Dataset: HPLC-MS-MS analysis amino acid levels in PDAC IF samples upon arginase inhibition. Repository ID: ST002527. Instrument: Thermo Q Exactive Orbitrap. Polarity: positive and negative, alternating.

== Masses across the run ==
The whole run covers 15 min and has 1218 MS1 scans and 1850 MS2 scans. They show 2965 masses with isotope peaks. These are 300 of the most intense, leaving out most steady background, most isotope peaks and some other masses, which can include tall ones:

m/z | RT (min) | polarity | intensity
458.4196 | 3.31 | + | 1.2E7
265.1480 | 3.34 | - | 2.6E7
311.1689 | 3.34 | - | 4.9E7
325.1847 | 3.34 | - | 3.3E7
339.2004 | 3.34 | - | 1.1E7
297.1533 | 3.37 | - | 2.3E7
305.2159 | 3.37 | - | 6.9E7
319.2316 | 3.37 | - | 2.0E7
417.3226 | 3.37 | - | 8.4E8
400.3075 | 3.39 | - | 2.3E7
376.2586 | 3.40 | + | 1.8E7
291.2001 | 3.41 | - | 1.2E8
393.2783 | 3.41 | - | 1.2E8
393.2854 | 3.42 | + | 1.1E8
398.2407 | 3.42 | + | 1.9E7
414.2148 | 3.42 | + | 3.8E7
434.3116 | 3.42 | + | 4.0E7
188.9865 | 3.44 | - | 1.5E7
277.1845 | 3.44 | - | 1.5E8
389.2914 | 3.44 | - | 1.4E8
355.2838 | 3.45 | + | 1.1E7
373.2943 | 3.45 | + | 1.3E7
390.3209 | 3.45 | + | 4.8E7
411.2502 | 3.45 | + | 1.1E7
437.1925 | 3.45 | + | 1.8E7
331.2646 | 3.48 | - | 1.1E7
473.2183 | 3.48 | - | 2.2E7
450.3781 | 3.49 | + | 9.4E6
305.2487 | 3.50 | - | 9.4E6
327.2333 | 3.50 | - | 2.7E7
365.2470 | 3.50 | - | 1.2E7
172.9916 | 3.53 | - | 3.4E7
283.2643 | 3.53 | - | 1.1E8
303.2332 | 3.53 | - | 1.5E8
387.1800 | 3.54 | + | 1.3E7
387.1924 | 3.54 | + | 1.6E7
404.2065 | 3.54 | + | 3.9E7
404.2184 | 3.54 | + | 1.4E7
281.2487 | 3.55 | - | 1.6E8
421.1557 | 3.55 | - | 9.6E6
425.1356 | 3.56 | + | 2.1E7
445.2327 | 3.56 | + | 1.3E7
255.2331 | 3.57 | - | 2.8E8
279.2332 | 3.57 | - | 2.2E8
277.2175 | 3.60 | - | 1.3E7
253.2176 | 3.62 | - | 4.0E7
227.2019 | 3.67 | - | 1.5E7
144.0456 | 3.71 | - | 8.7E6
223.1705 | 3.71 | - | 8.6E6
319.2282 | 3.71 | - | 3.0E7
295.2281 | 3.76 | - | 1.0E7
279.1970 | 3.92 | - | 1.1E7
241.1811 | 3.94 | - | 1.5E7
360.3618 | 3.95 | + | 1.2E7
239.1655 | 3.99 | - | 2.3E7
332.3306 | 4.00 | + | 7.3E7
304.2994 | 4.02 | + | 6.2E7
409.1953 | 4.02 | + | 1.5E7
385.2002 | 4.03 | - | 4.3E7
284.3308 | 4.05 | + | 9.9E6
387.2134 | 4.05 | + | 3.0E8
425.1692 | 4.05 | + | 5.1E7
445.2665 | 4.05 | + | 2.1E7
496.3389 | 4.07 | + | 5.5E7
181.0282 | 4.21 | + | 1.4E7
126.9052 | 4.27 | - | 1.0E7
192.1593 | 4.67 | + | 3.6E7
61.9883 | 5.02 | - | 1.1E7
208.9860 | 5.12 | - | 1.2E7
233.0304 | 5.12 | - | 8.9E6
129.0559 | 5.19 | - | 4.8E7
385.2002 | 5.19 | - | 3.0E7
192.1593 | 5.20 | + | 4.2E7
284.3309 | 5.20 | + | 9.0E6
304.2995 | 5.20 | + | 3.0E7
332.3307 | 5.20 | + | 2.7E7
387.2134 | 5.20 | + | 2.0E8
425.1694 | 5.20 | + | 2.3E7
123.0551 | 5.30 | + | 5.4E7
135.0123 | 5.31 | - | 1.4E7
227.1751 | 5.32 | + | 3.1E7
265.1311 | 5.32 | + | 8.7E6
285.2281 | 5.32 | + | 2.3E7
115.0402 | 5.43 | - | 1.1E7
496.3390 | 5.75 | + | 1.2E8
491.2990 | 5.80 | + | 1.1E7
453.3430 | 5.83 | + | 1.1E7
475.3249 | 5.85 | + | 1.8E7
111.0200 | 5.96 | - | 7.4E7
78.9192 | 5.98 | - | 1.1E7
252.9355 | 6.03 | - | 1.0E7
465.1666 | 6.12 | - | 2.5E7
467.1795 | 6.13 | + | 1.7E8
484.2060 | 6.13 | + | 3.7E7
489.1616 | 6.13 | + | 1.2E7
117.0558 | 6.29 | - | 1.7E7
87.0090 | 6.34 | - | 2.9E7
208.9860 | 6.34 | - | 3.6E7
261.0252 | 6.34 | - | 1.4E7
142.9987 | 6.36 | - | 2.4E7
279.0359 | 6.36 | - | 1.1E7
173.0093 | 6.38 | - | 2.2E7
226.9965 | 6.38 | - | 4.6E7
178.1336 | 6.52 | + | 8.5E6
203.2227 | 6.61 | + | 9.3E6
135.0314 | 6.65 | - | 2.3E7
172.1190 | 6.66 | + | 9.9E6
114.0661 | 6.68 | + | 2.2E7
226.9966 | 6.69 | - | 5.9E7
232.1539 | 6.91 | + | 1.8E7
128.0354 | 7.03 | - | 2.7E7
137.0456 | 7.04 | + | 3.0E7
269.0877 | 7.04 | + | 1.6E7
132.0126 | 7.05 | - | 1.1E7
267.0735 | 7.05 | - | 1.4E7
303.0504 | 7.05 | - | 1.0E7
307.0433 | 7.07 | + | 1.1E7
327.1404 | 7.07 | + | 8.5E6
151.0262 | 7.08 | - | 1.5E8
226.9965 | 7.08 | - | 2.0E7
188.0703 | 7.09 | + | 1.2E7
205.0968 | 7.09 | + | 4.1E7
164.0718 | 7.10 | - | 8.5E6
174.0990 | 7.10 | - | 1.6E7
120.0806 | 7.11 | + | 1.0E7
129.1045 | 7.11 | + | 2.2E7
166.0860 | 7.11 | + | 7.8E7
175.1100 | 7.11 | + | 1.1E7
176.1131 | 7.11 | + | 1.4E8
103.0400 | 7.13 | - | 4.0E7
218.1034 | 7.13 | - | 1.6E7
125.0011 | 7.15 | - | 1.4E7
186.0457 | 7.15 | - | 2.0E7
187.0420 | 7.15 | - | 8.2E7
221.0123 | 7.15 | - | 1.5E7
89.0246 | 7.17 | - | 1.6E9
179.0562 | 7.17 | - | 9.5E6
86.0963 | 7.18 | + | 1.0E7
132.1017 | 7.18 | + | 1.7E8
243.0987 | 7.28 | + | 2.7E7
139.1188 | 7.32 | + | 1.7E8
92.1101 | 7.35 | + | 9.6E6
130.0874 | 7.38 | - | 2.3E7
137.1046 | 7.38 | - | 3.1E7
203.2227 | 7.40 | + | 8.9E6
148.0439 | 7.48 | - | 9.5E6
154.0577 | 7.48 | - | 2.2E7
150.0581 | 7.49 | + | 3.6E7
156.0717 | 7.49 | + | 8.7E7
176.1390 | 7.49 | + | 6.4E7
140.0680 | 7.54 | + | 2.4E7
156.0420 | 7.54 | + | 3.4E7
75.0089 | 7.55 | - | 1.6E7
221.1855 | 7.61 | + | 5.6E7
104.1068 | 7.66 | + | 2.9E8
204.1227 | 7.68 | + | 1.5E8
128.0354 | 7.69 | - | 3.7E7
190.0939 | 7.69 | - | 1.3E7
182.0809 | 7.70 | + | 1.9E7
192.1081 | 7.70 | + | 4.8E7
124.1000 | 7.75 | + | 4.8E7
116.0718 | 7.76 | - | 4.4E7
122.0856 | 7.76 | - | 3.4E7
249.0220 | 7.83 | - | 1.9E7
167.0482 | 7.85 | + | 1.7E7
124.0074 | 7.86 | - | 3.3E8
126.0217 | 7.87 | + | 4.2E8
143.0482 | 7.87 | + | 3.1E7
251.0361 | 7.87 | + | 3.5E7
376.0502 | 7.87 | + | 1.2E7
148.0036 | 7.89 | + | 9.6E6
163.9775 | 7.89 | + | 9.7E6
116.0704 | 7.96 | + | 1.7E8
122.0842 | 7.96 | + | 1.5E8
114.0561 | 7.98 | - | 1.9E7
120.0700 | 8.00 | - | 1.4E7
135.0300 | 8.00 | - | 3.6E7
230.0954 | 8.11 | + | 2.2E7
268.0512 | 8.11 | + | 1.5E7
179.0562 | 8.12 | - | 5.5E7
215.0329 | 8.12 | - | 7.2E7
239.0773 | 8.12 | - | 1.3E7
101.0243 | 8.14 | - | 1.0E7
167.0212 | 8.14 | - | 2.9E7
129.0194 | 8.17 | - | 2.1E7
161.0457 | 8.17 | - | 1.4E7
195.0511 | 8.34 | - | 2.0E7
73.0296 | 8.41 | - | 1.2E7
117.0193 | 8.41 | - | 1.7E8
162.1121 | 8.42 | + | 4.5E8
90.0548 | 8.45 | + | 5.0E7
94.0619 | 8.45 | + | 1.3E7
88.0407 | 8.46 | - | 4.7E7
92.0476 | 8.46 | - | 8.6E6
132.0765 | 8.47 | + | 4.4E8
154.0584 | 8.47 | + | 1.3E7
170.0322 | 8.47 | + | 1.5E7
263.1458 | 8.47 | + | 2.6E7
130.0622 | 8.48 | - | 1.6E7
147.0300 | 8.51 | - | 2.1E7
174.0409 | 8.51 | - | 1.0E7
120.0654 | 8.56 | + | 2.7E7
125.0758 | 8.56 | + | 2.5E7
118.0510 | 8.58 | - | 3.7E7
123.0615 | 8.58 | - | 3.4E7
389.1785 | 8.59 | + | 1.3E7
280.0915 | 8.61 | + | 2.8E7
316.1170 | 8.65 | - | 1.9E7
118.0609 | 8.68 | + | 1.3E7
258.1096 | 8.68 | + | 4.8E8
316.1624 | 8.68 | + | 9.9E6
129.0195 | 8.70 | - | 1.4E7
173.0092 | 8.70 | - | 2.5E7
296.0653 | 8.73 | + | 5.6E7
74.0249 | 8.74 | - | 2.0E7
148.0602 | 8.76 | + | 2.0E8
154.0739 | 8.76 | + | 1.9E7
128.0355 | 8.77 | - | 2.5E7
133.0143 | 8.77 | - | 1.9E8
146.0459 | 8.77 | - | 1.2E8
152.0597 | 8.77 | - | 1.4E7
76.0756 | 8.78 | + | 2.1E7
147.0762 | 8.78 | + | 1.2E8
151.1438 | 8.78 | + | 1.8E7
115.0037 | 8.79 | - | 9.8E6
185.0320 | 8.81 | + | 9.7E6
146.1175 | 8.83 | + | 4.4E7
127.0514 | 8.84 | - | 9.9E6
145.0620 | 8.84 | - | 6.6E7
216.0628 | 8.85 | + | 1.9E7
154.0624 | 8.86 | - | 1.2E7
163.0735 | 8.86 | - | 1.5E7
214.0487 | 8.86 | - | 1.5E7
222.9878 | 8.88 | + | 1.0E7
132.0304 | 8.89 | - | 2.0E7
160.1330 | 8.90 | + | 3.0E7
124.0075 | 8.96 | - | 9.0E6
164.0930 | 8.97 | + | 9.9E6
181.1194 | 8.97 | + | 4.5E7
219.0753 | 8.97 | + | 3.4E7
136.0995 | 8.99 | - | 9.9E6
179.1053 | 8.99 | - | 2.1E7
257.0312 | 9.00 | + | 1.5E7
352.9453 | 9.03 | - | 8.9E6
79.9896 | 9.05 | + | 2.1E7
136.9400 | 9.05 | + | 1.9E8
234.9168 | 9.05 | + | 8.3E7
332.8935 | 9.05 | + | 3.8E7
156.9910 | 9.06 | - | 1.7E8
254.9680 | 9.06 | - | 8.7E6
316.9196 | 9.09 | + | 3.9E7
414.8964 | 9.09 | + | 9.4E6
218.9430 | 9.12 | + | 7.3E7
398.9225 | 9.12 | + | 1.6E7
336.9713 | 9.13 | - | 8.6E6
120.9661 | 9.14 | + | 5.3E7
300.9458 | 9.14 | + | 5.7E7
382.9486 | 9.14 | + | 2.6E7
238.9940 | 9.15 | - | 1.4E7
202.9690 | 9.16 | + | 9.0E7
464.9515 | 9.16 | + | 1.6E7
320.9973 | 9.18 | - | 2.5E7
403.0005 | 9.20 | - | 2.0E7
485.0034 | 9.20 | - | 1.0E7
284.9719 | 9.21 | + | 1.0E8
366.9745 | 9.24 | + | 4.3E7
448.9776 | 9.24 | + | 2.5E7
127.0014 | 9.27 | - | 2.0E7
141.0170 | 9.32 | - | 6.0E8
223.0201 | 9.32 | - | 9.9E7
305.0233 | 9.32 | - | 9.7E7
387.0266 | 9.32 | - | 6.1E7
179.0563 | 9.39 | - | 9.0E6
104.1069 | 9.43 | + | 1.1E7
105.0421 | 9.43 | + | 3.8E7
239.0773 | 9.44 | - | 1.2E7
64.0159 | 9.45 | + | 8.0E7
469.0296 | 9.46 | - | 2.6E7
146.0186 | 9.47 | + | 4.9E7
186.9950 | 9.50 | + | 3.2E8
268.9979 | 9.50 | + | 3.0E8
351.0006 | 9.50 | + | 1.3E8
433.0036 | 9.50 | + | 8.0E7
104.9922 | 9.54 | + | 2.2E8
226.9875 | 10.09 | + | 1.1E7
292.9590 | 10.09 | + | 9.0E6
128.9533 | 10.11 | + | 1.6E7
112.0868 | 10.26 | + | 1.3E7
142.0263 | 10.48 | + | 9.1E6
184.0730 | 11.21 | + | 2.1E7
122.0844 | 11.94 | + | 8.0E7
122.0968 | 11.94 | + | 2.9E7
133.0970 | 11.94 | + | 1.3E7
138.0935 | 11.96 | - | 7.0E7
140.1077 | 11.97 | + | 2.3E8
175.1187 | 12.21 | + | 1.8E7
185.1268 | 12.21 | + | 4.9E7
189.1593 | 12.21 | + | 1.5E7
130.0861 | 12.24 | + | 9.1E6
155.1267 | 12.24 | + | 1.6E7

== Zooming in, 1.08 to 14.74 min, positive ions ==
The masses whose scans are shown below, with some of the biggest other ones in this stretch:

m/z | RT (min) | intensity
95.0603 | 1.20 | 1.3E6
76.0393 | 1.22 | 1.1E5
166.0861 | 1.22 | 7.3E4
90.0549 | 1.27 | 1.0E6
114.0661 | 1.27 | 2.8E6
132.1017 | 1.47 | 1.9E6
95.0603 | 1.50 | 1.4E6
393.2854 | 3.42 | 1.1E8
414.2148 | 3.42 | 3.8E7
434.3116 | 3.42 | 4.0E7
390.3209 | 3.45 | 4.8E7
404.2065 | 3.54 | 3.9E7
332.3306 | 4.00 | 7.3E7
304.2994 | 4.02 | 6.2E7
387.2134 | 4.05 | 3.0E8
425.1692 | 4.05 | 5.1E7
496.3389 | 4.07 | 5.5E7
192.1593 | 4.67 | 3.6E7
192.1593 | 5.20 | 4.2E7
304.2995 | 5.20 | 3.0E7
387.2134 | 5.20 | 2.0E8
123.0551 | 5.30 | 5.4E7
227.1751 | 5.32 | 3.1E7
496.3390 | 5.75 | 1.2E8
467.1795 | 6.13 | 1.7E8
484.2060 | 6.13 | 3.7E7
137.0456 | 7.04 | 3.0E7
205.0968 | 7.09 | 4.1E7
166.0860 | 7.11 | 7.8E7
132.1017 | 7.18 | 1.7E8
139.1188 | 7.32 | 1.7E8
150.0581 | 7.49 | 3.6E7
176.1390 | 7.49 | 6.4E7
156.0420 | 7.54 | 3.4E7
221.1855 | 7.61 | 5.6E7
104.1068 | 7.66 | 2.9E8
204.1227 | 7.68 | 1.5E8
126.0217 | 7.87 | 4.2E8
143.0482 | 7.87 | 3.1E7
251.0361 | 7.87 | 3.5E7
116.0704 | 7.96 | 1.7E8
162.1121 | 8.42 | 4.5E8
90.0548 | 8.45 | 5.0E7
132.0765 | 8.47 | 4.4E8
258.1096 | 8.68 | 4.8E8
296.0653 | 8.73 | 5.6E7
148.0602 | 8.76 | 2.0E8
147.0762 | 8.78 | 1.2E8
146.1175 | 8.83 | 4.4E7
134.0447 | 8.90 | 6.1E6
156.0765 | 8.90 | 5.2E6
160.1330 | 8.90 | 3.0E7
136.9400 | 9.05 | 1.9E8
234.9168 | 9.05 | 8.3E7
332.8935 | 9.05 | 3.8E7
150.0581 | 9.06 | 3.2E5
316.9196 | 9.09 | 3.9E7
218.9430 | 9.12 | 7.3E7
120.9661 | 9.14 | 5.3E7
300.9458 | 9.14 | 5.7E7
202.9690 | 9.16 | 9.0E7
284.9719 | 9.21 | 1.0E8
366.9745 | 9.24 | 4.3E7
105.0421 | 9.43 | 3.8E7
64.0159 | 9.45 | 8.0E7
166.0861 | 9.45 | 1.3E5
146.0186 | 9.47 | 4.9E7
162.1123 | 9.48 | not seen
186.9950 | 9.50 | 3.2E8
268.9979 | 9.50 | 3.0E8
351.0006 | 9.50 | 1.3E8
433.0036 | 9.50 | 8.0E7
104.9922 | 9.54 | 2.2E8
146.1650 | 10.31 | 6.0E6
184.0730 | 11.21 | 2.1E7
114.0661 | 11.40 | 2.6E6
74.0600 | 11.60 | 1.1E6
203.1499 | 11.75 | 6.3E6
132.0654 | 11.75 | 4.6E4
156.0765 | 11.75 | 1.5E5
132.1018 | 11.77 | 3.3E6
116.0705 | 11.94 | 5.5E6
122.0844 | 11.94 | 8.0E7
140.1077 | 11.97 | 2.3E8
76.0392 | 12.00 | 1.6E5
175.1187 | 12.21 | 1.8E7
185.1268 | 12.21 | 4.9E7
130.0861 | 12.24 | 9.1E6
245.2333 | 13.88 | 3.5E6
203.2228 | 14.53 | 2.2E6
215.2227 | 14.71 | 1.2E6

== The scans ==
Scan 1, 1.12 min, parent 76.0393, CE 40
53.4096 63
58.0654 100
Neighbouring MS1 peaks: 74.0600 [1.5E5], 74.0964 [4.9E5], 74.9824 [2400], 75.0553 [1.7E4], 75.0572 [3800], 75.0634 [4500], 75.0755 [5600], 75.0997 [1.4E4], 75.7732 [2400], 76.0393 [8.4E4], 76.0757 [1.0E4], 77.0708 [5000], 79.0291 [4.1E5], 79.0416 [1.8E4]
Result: Tentative composition C2H6NO2+. This scan alone may not settle the call. Much of the strong signal is not assigned to this ion.

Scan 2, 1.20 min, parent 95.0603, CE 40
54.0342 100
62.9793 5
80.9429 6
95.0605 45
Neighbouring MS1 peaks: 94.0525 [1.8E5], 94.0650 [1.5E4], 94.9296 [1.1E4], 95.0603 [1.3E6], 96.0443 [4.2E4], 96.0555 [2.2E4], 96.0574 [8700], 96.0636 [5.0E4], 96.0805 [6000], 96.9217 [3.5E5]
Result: The ion is C5H7N2+. This scan alone may not settle the call. Confidence 0.98.
Assigned peaks: 54.0342 C3H4N+ loss of C2H3N; 95.0605 C5H7N2+ precursor

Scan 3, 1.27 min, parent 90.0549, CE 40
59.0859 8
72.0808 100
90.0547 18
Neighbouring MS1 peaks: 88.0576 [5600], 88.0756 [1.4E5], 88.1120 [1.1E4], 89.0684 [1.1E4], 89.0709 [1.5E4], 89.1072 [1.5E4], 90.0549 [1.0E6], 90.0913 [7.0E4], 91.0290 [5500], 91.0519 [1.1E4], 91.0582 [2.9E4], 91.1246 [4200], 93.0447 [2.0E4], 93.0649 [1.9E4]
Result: The ion is C3H8NO2+. This scan alone may not settle the call. Much of the strong signal is not assigned to this ion.

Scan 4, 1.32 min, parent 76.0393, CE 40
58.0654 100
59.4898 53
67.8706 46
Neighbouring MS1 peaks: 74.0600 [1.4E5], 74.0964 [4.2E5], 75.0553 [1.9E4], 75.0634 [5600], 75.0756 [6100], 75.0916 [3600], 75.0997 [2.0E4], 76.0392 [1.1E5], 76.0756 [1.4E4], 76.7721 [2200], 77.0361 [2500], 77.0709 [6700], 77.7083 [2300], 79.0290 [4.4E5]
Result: Tentative composition C2H6NO2+. This scan alone may not settle the call. Much of the strong signal is not assigned to this ion.

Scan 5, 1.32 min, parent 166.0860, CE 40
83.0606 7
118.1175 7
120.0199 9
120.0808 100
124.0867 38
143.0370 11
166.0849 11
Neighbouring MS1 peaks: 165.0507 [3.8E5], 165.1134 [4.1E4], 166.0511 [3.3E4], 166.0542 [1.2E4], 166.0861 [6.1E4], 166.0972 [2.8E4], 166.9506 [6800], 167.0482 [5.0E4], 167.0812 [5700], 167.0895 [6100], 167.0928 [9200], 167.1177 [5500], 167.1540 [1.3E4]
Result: Tentatively Phenylalanine, NC(Cc1ccccc1)C(=O)O (C9H11NO2, [M+H]+). Confidence 0.70. The spectrum may be mixed.
Structure candidates for C9H11NO2 [M+H]+, most likely first: Phenylalanine, NC(Cc1ccccc1)C(=O)O, p=70%; none of these, p=30%
Assigned peaks: 120.0808 C8H10N+ loss of CH2O2; 166.0849 C9H12NO2+ precursor

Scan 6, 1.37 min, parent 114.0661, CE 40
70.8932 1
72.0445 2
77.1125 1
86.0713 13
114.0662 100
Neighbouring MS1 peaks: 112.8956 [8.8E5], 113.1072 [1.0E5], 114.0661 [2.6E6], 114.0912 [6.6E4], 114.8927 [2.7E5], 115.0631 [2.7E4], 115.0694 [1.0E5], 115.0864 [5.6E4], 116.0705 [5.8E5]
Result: Ion C4H8N3O+, likely [M+H]+ of C4H7N3O; structure open. Confidence 0.88.
Structure candidates for C4H7N3O [M+H]+, most likely first: Creatinine, Cn1cc(O)nc1N, p=12%; none of these, p=88%
Assigned peaks: 72.0445 C3H6NO+ loss of CH2N2; 86.0713 C3H8N3+ loss of CO; 114.0662 C4H8N3O+ precursor

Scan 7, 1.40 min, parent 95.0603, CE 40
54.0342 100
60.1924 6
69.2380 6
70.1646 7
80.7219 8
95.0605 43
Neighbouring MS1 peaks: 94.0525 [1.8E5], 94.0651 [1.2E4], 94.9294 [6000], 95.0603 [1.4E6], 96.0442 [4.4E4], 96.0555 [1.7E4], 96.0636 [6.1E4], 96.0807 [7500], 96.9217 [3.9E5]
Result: The ion is C5H7N2+. This scan alone may not settle the call. Confidence 0.98.
Assigned peaks: 54.0342 C3H4N+ loss of C2H3N; 95.0605 C5H7N2+ precursor

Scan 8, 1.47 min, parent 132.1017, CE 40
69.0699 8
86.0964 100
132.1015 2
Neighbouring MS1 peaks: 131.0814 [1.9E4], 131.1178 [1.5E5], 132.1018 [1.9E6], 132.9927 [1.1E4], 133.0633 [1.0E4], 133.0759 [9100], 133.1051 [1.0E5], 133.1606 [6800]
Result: [M+H]+ of C6H13NO2; a weak lead is Isoleucine, CCC(C)C(N)C(=O)O or something close to it. Confidence 0.53.
Structure candidates for C6H13NO2 [M+H]+, most likely first: Isoleucine, CCC(C)C(N)C(=O)O, p=32%; Leucine, CC(C)CC(N)C(=O)O, p=9%; Norleucine, CCCCC(N)C(=O)O, p=3%; none of these, p=56%
Assigned peaks: 69.0699 C5H9+ loss of CH5NO2; 86.0964 C5H12N+ loss of CH2O2; 132.1015 C6H14NO2+ precursor

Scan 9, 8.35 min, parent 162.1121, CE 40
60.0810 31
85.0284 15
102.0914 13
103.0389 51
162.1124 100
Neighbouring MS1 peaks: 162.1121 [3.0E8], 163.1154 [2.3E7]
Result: The ion is C7H16NO3+. Confidence 1.00.
Assigned peaks: 60.0810 C3H10N+ loss of C4H6O3; 85.0284 C4H5O2+; 102.0914 C5H12NO+ loss of C2H4O2; 103.0389 C4H7O3+ loss of C3H9N; 162.1124 C7H16NO3+ precursor

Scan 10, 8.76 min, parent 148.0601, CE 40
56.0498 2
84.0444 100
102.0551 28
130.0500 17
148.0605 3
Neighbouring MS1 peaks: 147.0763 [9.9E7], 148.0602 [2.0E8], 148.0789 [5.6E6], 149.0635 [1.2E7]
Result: C5H9NO4, seen as [M+H]+. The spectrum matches glutamic acid, NC(CCC(=O)O)C(=O)O (MSI level 2).
Assigned peaks: 56.0498 C3H6N+ loss of C2H4O4; 84.0444 C4H6NO+ loss of CH2O2 + H2O; 102.0551 C4H8NO2+ loss of CH2O2; 130.0500 C5H8NO3+ loss of H2O; 148.0605 C5H10NO4+ precursor

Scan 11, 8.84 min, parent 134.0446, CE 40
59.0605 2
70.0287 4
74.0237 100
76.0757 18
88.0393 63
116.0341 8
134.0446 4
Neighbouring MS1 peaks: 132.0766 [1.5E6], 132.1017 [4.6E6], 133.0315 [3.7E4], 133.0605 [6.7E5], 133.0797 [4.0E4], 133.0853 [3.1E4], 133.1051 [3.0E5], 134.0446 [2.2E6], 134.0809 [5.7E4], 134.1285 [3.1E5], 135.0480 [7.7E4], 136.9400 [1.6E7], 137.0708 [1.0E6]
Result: C4H7NO4, seen as [M+H]+; assigned to Aspartic acid, NC(CC(=O)O)C(=O)O. Confidence 0.96.
Structure candidates for C4H7NO4 [M+H]+, most likely first: Aspartic acid, NC(CC(=O)O)C(=O)O, p=96%; none of these, p=4%
Assigned peaks: 74.0237 C2H4NO2+ loss of C2H4O2; 88.0393 C3H6NO2+ loss of CH2O2; 116.0341 C4H6NO3+ loss of H2O; 134.0446 C4H8NO4+ precursor

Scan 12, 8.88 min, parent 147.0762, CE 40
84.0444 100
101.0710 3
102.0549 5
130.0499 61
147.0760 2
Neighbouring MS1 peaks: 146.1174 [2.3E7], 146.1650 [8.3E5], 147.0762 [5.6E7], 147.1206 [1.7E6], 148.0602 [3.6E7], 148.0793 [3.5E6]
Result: C5H10N2O3, seen as [M+H]+; assigned to Glutamine, NC(=O)CCC(N)C(=O)O. Confidence 0.91.
Structure candidates for C5H10N2O3 [M+H]+, most likely first: Glutamine, NC(=O)CCC(N)C(=O)O, p=91%; none of these, p=9%
Assigned peaks: 84.0444 C4H6NO+ loss of CH5NO2; 102.0549 C4H8NO2+ loss of CH3NO; 130.0499 C5H8NO3+ loss of NH3; 147.0760 C5H11N2O3+ precursor

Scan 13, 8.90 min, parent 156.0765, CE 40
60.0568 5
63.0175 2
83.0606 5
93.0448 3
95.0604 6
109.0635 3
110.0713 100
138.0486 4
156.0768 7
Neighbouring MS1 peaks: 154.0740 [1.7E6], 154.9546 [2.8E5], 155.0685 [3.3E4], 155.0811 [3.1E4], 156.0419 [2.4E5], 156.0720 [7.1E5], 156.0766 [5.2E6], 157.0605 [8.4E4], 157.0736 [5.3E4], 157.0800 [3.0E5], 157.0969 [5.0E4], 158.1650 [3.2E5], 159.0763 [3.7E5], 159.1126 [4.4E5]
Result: Level 2: histidine | C6H9N3O2 | [M+H]+ | NC(Cc1cnc[nH]1)C(=O)O.
Assigned peaks: 83.0606 C4H7N2+ loss of C2H3NO2; 93.0448 C5H5N2+ loss of CH5NO2; 95.0604 C5H7N2+ loss of CH3NO2; 110.0713 C5H8N3+ histidine immonium; 156.0768 C6H10N3O2+ precursor

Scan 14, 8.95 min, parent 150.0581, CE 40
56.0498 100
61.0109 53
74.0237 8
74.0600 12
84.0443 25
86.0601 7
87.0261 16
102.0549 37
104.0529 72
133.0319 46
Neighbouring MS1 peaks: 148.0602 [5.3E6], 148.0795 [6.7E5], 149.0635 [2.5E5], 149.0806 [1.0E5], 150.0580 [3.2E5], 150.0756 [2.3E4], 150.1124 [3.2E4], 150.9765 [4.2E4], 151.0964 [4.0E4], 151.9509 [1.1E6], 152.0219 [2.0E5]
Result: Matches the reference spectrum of Methionine. Formula C5H11NO2S, ion [M+H]+, structure CSCCC(N)C(=O)O.
Assigned peaks: 56.0498 C3H6N+ loss of C2H6O2S; 61.0109 C2H5S+ loss of C3H7NO2; 74.0237 C2H4NO2+ loss of C3H8S; 74.0600 C3H8NO+ loss of C2H4OS; 84.0443 C4H6NO+; 87.0261 C4H7S+ loss of CH5NO2; 102.0549 C4H8NO2+ loss of CH4S; 104.0529 C4H10NS+ loss of CH2O2; 133.0319 C5H9O2S+ loss of NH3

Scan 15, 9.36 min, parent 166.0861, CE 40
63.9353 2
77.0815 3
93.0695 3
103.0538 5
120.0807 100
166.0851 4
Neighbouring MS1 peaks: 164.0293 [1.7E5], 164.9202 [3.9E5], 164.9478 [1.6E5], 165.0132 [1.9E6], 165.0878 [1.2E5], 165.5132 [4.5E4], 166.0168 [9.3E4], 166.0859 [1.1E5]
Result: C9H11NO2, seen as [M+H]+; assigned to Phenylalanine, NC(Cc1ccccc1)C(=O)O. Confidence 0.94.
Structure candidates for C9H11NO2 [M+H]+, most likely first: Phenylalanine, NC(Cc1ccccc1)C(=O)O, p=94%; none of these, p=6%
Assigned peaks: 103.0538 C8H7+ loss of CH5NO2; 120.0807 C8H10N+ phenylalanine immonium; 166.0851 C9H12NO2+ precursor

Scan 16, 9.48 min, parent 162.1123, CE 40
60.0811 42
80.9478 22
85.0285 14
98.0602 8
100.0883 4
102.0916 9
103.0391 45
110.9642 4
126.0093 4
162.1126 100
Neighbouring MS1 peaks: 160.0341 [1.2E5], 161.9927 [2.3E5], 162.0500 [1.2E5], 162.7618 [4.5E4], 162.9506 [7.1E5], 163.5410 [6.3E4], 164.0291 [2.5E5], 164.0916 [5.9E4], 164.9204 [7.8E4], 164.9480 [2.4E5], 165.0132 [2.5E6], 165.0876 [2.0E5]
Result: The ion is C7H16NO3+. Confidence 1.00.
Assigned peaks: 60.0811 C3H10N+ loss of C4H6O3; 85.0285 C4H5O2+; 98.0602 C5H8NO+; 102.0916 C5H12NO+ loss of C2H4O2; 103.0391 C4H7O3+ loss of C3H9N; 162.1126 C7H16NO3+ precursor

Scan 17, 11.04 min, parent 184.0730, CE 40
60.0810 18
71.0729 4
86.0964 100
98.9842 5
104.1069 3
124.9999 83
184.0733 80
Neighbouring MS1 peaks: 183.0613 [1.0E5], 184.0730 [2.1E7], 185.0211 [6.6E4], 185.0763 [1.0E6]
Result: The ion is C5H15NO4P+. Confidence 1.00.
Assigned peaks: 60.0810 C3H10N+ loss of C2H5O4P; 86.0964 C5H12N+ loss of H3PO4; 98.9842 H4O4P+ loss of C5H11N; 124.9999 C2H6O4P+ loss of C3H9N; 184.0733 C5H15NO4P+ precursor

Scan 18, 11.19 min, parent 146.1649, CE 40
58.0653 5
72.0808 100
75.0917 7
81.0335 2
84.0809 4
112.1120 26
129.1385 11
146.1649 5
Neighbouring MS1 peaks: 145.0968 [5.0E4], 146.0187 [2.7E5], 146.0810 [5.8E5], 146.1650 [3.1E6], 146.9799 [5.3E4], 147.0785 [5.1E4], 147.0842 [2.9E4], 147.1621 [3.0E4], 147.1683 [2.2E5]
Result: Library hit: spermidine; C7H19N3; [M+H]+; NCCCCNCCCN.
Assigned peaks: 58.0653 C3H8N+ loss of C4H12N2; 72.0808 C4H10N+ loss of C3H10N2; 75.0917 C3H11N2+ loss of C4H9N; 129.1385 C7H17N2+ loss of NH3; 146.1649 C7H20N3+ precursor

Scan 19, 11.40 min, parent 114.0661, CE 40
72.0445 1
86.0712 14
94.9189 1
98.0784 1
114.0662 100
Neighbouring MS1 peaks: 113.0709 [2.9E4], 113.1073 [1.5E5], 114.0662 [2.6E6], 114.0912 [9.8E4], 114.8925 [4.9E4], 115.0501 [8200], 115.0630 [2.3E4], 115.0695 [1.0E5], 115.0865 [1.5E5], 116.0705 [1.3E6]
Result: The ion is C4H8N3O+. Possibly formed in the source. Confidence 0.99.
Assigned peaks: 72.0445 C3H6NO+ loss of CH2N2; 86.0712 C3H8N3+ loss of CO; 114.0662 C4H8N3O+ precursor

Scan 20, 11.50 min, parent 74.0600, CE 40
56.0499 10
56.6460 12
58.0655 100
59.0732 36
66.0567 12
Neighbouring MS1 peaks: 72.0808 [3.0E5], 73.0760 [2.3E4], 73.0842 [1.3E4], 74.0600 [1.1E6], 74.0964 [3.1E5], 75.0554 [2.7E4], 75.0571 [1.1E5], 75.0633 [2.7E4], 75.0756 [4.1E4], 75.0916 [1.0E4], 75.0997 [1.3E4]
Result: Ion C3H8NO+, likely [M+H]+ of C3H7NO; structure open.

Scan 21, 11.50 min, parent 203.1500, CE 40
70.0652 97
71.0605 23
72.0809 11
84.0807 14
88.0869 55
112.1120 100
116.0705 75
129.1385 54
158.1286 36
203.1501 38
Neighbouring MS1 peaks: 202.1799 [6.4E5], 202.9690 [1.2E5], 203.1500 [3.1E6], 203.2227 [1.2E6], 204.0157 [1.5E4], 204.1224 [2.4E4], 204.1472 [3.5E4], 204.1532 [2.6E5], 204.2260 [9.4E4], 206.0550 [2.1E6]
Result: Tentatively Symmetric dimethylarginine, CN=C(NC)NCCCC(N)C(=O)O (C8H18N4O2, [M+H]+). Confidence 0.50.
Structure candidates for C8H18N4O2 [M+H]+, most likely first: Symmetric dimethylarginine, CN=C(NC)NCCCC(N)C(=O)O, p=50%; N,N-dimethylarginine, [H]N=C(NCCCC(N)C(=O)O)N(C)C, p=12%; none of these, p=38%
Assigned peaks: 70.0652 C4H8N+ loss of C4H11N3O2; 71.0605 C3H7N2+ loss of C5H12N2O2; 72.0809 C4H10N+ loss of C4H9N3O2; 84.0807 C5H10N+ loss of C3H9N3O2; 88.0869 C3H10N3+ loss of C5H9NO2; 112.1120 C7H14N+ loss of CH5N3O2; 116.0705 C5H10NO2+ loss of C3H9N3; 129.1385 C7H17N2+ loss of CH2N2O2; 158.1286 C7H16N3O+ loss of CH3NO; 203.1501 C8H19N4O2+ precursor

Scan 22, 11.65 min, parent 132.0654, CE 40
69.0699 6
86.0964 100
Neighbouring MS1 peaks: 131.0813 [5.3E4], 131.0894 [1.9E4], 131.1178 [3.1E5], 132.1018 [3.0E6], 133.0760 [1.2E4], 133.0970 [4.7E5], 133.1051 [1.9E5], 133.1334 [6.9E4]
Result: The ion is C5H10NO3+. This scan alone may not settle the call. Much of the strong signal is not assigned to this ion. The spectrum may be mixed.

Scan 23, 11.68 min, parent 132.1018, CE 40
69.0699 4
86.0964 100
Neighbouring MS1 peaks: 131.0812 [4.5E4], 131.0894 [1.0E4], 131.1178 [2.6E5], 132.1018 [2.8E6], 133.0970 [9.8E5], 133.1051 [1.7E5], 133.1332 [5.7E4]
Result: [M+H]+ of C6H13NO2; a weak lead is Isoleucine, CCC(C)C(N)C(=O)O or something close to it. Confidence 0.53.
Structure candidates for C6H13NO2 [M+H]+, most likely first: Isoleucine, CCC(C)C(N)C(=O)O, p=26%; Leucine, CC(C)CC(N)C(=O)O, p=9%; Norleucine, CCCCC(N)C(=O)O, p=3%; none of these, p=62%
Assigned peaks: 69.0699 C5H9+ loss of CH5NO2; 86.0964 C5H12N+ loss of CH2O2

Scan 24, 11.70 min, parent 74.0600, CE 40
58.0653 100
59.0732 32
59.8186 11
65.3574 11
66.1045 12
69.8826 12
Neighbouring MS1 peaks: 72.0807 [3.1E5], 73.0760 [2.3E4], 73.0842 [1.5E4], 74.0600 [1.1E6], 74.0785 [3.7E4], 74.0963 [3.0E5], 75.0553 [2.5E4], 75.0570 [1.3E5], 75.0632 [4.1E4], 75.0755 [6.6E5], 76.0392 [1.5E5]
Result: The ion is C3H8NO+.

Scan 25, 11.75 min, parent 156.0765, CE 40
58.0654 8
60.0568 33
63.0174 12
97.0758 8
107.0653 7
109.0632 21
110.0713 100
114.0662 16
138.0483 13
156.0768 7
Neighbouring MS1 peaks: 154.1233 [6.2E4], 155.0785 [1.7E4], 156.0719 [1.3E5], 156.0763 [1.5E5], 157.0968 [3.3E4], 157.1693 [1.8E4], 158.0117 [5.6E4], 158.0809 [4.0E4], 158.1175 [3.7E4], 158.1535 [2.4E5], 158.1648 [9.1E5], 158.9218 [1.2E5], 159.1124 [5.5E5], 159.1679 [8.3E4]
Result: Likely histidine, NC(Cc1c[nH]cn1)C(=O)O (C6H9N3O2, [M+H]+). Confidence 0.82. Likely class: Carboxylic acids and derivatives.
Structure candidates for C6H9N3O2 [M+H]+, most likely first: histidine, NC(Cc1c[nH]cn1)C(=O)O, p=82%; none of these, p=18%
Assigned peaks: 58.0654 C3H8N+ loss of C3H2N2O2; 97.0758 C5H9N2+ loss of CHNO2; 109.0632 C5H7N3+•; 110.0713 C5H8N3+ histidine immonium; 114.0662 C4H8N3O+ loss of C2H2O; 156.0768 C6H10N3O2+ precursor

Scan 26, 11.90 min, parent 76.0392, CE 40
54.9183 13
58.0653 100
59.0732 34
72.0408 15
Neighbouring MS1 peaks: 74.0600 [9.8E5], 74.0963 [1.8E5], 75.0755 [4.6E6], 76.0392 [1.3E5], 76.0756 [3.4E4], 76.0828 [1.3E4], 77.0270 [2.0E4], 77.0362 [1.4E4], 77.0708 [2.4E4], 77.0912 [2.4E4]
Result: Tentative composition C2H6NO2+. Much of the strong signal is not assigned to this ion.

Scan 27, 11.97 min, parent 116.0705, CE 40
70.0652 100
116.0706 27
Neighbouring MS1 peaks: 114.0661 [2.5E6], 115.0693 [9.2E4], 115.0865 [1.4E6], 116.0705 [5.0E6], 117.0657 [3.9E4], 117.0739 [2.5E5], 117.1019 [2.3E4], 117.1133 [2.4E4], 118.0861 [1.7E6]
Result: Ion C5H10NO2+, likely [M+H]+ of C5H9NO2; structure open. This scan alone may not settle the call. Confidence 0.73.
Structure candidates for C5H9NO2 [M+H]+, most likely first: Proline, O=C(O)C1CCCN1, p=32%; none of these, p=68%
Assigned peaks: 70.0652 C4H8N+ loss of CH2O2; 116.0706 C5H10NO2+ precursor

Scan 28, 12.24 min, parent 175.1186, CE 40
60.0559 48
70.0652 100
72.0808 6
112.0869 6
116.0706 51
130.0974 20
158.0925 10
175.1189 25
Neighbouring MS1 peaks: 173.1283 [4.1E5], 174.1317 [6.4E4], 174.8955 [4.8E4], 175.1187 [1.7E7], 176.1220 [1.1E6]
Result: [M+H]+, C6H14N4O2, C(=O)(O)C(N)CCCNC(=N)N, Arginine [level 2].
Assigned peaks: 70.0652 C4H8N+ loss of C2H7N3O2; 72.0808 C4H10N+ loss of C2H5N3O2; 112.0869 C5H10N3+ loss of CH5NO2; 116.0706 C5H10NO2+ loss of CH5N3; 130.0974 C5H12N3O+ loss of CH3NO; 158.0925 C6H12N3O2+ loss of NH3; 175.1189 C6H15N4O2+ precursor

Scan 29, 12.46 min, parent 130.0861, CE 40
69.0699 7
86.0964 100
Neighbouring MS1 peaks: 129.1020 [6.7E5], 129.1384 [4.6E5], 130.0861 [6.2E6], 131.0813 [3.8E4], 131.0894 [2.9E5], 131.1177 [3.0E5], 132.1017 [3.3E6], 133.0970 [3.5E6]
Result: The ion is C6H12NO2+. Confidence 1.00.
Assigned peaks: 69.0699 C5H9+ loss of CH3NO2; 86.0964 C5H12N+ loss of CO2

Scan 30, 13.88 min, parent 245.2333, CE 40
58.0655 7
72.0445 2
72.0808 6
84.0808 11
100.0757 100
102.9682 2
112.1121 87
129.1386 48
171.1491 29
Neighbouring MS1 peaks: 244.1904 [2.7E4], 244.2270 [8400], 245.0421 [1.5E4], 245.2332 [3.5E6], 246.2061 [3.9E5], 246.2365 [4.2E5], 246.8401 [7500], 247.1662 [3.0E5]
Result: Putatively N1-acetylspermine (C12H28N4O, [M+H]+): CC(=O)NCCCNCCCCNCCCN.
Assigned peaks: 58.0655 C3H8N+ loss of C9H21N3O; 72.0445 C3H6NO+ loss of C9H23N3; 72.0808 C4H10N+ loss of C8H19N3O; 84.0808 C5H10N+ loss of C7H19N3O; 100.0757 C5H10NO+ loss of C7H19N3; 112.1121 C7H14N+ loss of C5H15N3O; 129.1386 C7H17N2+ loss of C5H12N2O; 171.1491 C9H19N2O+ loss of C3H10N2

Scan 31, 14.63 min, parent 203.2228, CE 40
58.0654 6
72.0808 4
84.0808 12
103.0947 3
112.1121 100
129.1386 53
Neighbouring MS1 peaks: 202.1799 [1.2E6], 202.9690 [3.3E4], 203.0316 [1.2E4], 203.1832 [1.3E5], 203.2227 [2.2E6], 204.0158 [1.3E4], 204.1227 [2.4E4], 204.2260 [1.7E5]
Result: Level 2: Spermine | C10H26N4 | [M+H]+ | NCCCNCCCCNCCCN.
Assigned peaks: 58.0654 C3H8N+ loss of C7H19N3; 72.0808 C4H10N+ loss of C6H17N3; 84.0808 C5H10N+; 129.1386 C7H17N2+ loss of C3H10N2

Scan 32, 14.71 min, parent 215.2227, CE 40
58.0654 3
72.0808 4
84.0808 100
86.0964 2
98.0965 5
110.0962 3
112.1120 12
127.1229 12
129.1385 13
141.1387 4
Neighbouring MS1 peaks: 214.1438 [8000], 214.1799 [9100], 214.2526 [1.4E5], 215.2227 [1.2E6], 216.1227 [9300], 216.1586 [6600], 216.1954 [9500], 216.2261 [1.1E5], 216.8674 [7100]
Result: Ion C11H27N4+, likely [M+H]+ of C11H26N4; structure open. Confidence 0.98.
Structure candidates for C11H26N4 [M+H]+, most likely first: C=NCCCNCCCCNCCCN, p=23%; 1,4,8,12-tetrazacyclopentadecane, C1CNCCCNCCNCCCNC1, p=6%; 1,4,7,11-tetrazacyclopentadecane, C1CCNCCNCCNCCCNC1, p=4%; none of these, p=67%
Assigned peaks: 72.0808 C4H10N+ loss of C7H17N3; 84.0808 C5H10N+ loss of C6H17N3; 98.0965 C6H12N+ loss of C5H15N3; 112.1120 C7H14N+ loss of C4H13N3; 127.1229 C7H15N2+ loss of C4H12N2; 129.1385 C7H17N2+ loss of C4H10N2; 141.1387 C8H17N2+ loss of C3H10N2

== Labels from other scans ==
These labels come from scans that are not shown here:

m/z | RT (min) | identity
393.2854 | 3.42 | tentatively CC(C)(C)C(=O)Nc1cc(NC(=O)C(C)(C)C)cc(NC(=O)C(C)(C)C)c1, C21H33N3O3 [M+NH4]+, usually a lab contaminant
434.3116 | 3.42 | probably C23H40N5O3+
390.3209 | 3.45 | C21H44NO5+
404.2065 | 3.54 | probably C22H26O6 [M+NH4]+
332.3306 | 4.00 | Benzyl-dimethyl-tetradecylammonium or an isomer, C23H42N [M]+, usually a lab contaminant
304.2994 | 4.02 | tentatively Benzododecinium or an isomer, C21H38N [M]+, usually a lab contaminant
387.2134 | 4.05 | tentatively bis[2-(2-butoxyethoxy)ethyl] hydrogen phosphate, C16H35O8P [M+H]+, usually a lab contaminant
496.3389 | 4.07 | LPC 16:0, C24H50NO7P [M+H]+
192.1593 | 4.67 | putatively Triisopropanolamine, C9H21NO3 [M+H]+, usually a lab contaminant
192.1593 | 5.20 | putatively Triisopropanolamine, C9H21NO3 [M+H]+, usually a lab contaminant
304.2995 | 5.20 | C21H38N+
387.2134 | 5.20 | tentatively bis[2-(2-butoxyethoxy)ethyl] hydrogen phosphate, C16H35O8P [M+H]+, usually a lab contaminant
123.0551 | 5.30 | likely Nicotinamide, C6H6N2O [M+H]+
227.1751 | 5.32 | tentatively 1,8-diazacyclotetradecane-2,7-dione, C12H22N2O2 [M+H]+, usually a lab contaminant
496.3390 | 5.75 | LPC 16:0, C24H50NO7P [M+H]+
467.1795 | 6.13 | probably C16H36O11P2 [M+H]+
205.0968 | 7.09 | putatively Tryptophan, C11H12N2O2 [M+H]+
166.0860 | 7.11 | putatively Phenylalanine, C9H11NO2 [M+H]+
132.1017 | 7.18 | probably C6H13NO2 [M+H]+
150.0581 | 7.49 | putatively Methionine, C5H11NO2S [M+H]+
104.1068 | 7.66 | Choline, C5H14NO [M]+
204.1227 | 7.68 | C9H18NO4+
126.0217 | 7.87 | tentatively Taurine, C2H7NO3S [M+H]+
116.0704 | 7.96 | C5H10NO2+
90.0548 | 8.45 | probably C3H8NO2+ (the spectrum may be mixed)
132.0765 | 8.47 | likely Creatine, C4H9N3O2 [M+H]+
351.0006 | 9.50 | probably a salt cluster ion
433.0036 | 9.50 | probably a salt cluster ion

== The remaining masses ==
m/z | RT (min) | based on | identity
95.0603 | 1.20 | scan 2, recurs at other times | probably C5H7N2+ (perhaps background, or a peak's tail)
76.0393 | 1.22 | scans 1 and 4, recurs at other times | tentatively C2H6NO2+ (the spectrum may be mixed) (perhaps background, or a peak's tail)
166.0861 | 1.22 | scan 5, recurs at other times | tentatively Phenylalanine, C9H11NO2 [M+H]+ (the spectrum may be mixed) (perhaps background, or a peak's tail)
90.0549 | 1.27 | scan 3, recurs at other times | probably C3H8NO2+ (the spectrum may be mixed) (perhaps background, or a peak's tail)
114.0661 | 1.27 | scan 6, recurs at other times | probably C4H7N3O [M+H]+ (perhaps background, or a peak's tail)
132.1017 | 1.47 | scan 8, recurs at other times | tentatively Isoleucine or an isomer, C6H13NO2 [M+H]+ (perhaps background, or a peak's tail)
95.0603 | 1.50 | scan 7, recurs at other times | probably C5H7N2+ (perhaps background, or a peak's tail)
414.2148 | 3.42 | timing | probably [M+K]+ of the molecule that gives 393.2854 (C21H33N3O3), usually a lab contaminant
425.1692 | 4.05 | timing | probably [M+K]+ of the molecule that gives 387.2134 (C16H35O8P), usually a lab contaminant
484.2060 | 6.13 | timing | probably [M+NH4]+ of the molecule that gives 467.1795 (C16H36O11P2)
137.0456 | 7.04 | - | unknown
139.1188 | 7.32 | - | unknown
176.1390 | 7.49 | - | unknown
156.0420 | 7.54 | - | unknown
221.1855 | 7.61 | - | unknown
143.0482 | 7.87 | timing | probably [M+NH4]+ of the molecule that gives 126.0217 (tentatively Taurine)
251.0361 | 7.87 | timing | probably [2M+H]+ of the molecule that gives 126.0217 (tentatively Taurine)
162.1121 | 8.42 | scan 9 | C7H16NO3+
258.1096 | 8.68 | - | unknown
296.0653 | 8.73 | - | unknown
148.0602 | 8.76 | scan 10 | putatively glutamic acid, C5H9NO4 [M+H]+
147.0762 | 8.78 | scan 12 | Glutamine, C5H10N2O3 [M+H]+
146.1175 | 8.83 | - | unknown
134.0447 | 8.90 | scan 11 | Aspartic acid, C4H7NO4 [M+H]+
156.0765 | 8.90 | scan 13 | putatively histidine, C6H9N3O2 [M+H]+
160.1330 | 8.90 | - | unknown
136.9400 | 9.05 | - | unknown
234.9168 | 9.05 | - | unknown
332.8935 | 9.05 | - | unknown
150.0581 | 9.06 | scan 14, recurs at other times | putatively Methionine, C5H11NO2S [M+H]+ (perhaps background, or a peak's tail)
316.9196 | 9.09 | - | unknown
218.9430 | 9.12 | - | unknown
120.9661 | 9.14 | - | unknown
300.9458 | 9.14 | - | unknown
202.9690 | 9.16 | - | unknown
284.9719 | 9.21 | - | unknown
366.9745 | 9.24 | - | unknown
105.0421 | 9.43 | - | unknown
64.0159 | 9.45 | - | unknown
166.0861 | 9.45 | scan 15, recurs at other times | Phenylalanine, C9H11NO2 [M+H]+ (perhaps background, or a peak's tail)
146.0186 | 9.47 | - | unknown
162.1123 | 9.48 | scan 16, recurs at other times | C7H16NO3+ (not in the survey scan, so doubtful) (perhaps background, or a peak's tail)
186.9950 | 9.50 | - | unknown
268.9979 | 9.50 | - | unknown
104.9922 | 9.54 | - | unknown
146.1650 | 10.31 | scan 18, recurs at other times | putatively spermidine, C7H19N3 [M+H]+ (perhaps background, or a peak's tail)
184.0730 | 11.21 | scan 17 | C5H15NO4P+
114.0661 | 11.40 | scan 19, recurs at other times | C4H8N3O+ (perhaps background, or a peak's tail)
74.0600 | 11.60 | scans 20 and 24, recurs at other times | probably C3H7NO [M+H]+ (perhaps background, or a peak's tail)
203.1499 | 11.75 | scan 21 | tentatively Symmetric dimethylarginine, C8H18N4O2 [M+H]+
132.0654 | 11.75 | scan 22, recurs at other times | probably C5H10NO3+ (the spectrum may be mixed) (perhaps background, or a peak's tail)
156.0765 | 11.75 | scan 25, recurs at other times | likely histidine, C6H9N3O2 [M+H]+ (perhaps background, or a peak's tail)
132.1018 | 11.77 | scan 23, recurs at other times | tentatively Isoleucine or an isomer, C6H13NO2 [M+H]+ (perhaps background, or a peak's tail)
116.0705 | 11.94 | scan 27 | probably C5H9NO2 [M+H]+
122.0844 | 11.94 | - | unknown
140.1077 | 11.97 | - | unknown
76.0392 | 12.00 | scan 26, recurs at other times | tentatively C2H6NO2+ (the spectrum may be mixed) (perhaps background, or a peak's tail)
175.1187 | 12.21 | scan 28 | putatively Arginine, C6H14N4O2 [M+H]+
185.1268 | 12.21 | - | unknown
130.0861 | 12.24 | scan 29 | C6H12NO2+
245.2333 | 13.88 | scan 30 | putatively N1-acetylspermine, C12H28N4O [M+H]+
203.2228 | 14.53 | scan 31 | putatively Spermine, C10H26N4 [M+H]+
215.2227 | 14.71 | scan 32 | probably C11H26N4 [M+H]+

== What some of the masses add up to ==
- At 3.42 min, 2 masses probably come from one molecule, tentatively CC(C)(C)C(=O)Nc1cc(NC(=O)C(C)(C)C)cc(NC(=O)C(C)(C)C)c1 (C21H33N3O3), usually a lab contaminant: 393.2854 [M+NH4]+ and 414.2148 [M+K]+.
- At 4.05 min, 2 masses probably come from one molecule, tentatively bis[2-(2-butoxyethoxy)ethyl] hydrogen phosphate (C16H35O8P), usually a lab contaminant: 387.2134 [M+H]+ and 425.1692 [M+K]+.
- At 6.13 min, 2 masses probably come from one molecule, C16H36O11P2: 467.1795 [M+H]+ and 484.2060 [M+NH4]+.
- At 7.87 min, 3 masses probably come from one molecule, tentatively Taurine (C2H7NO3S): 126.0217 [M+H]+, 143.0482 [M+NH4]+ and 251.0361 [2M+H]+.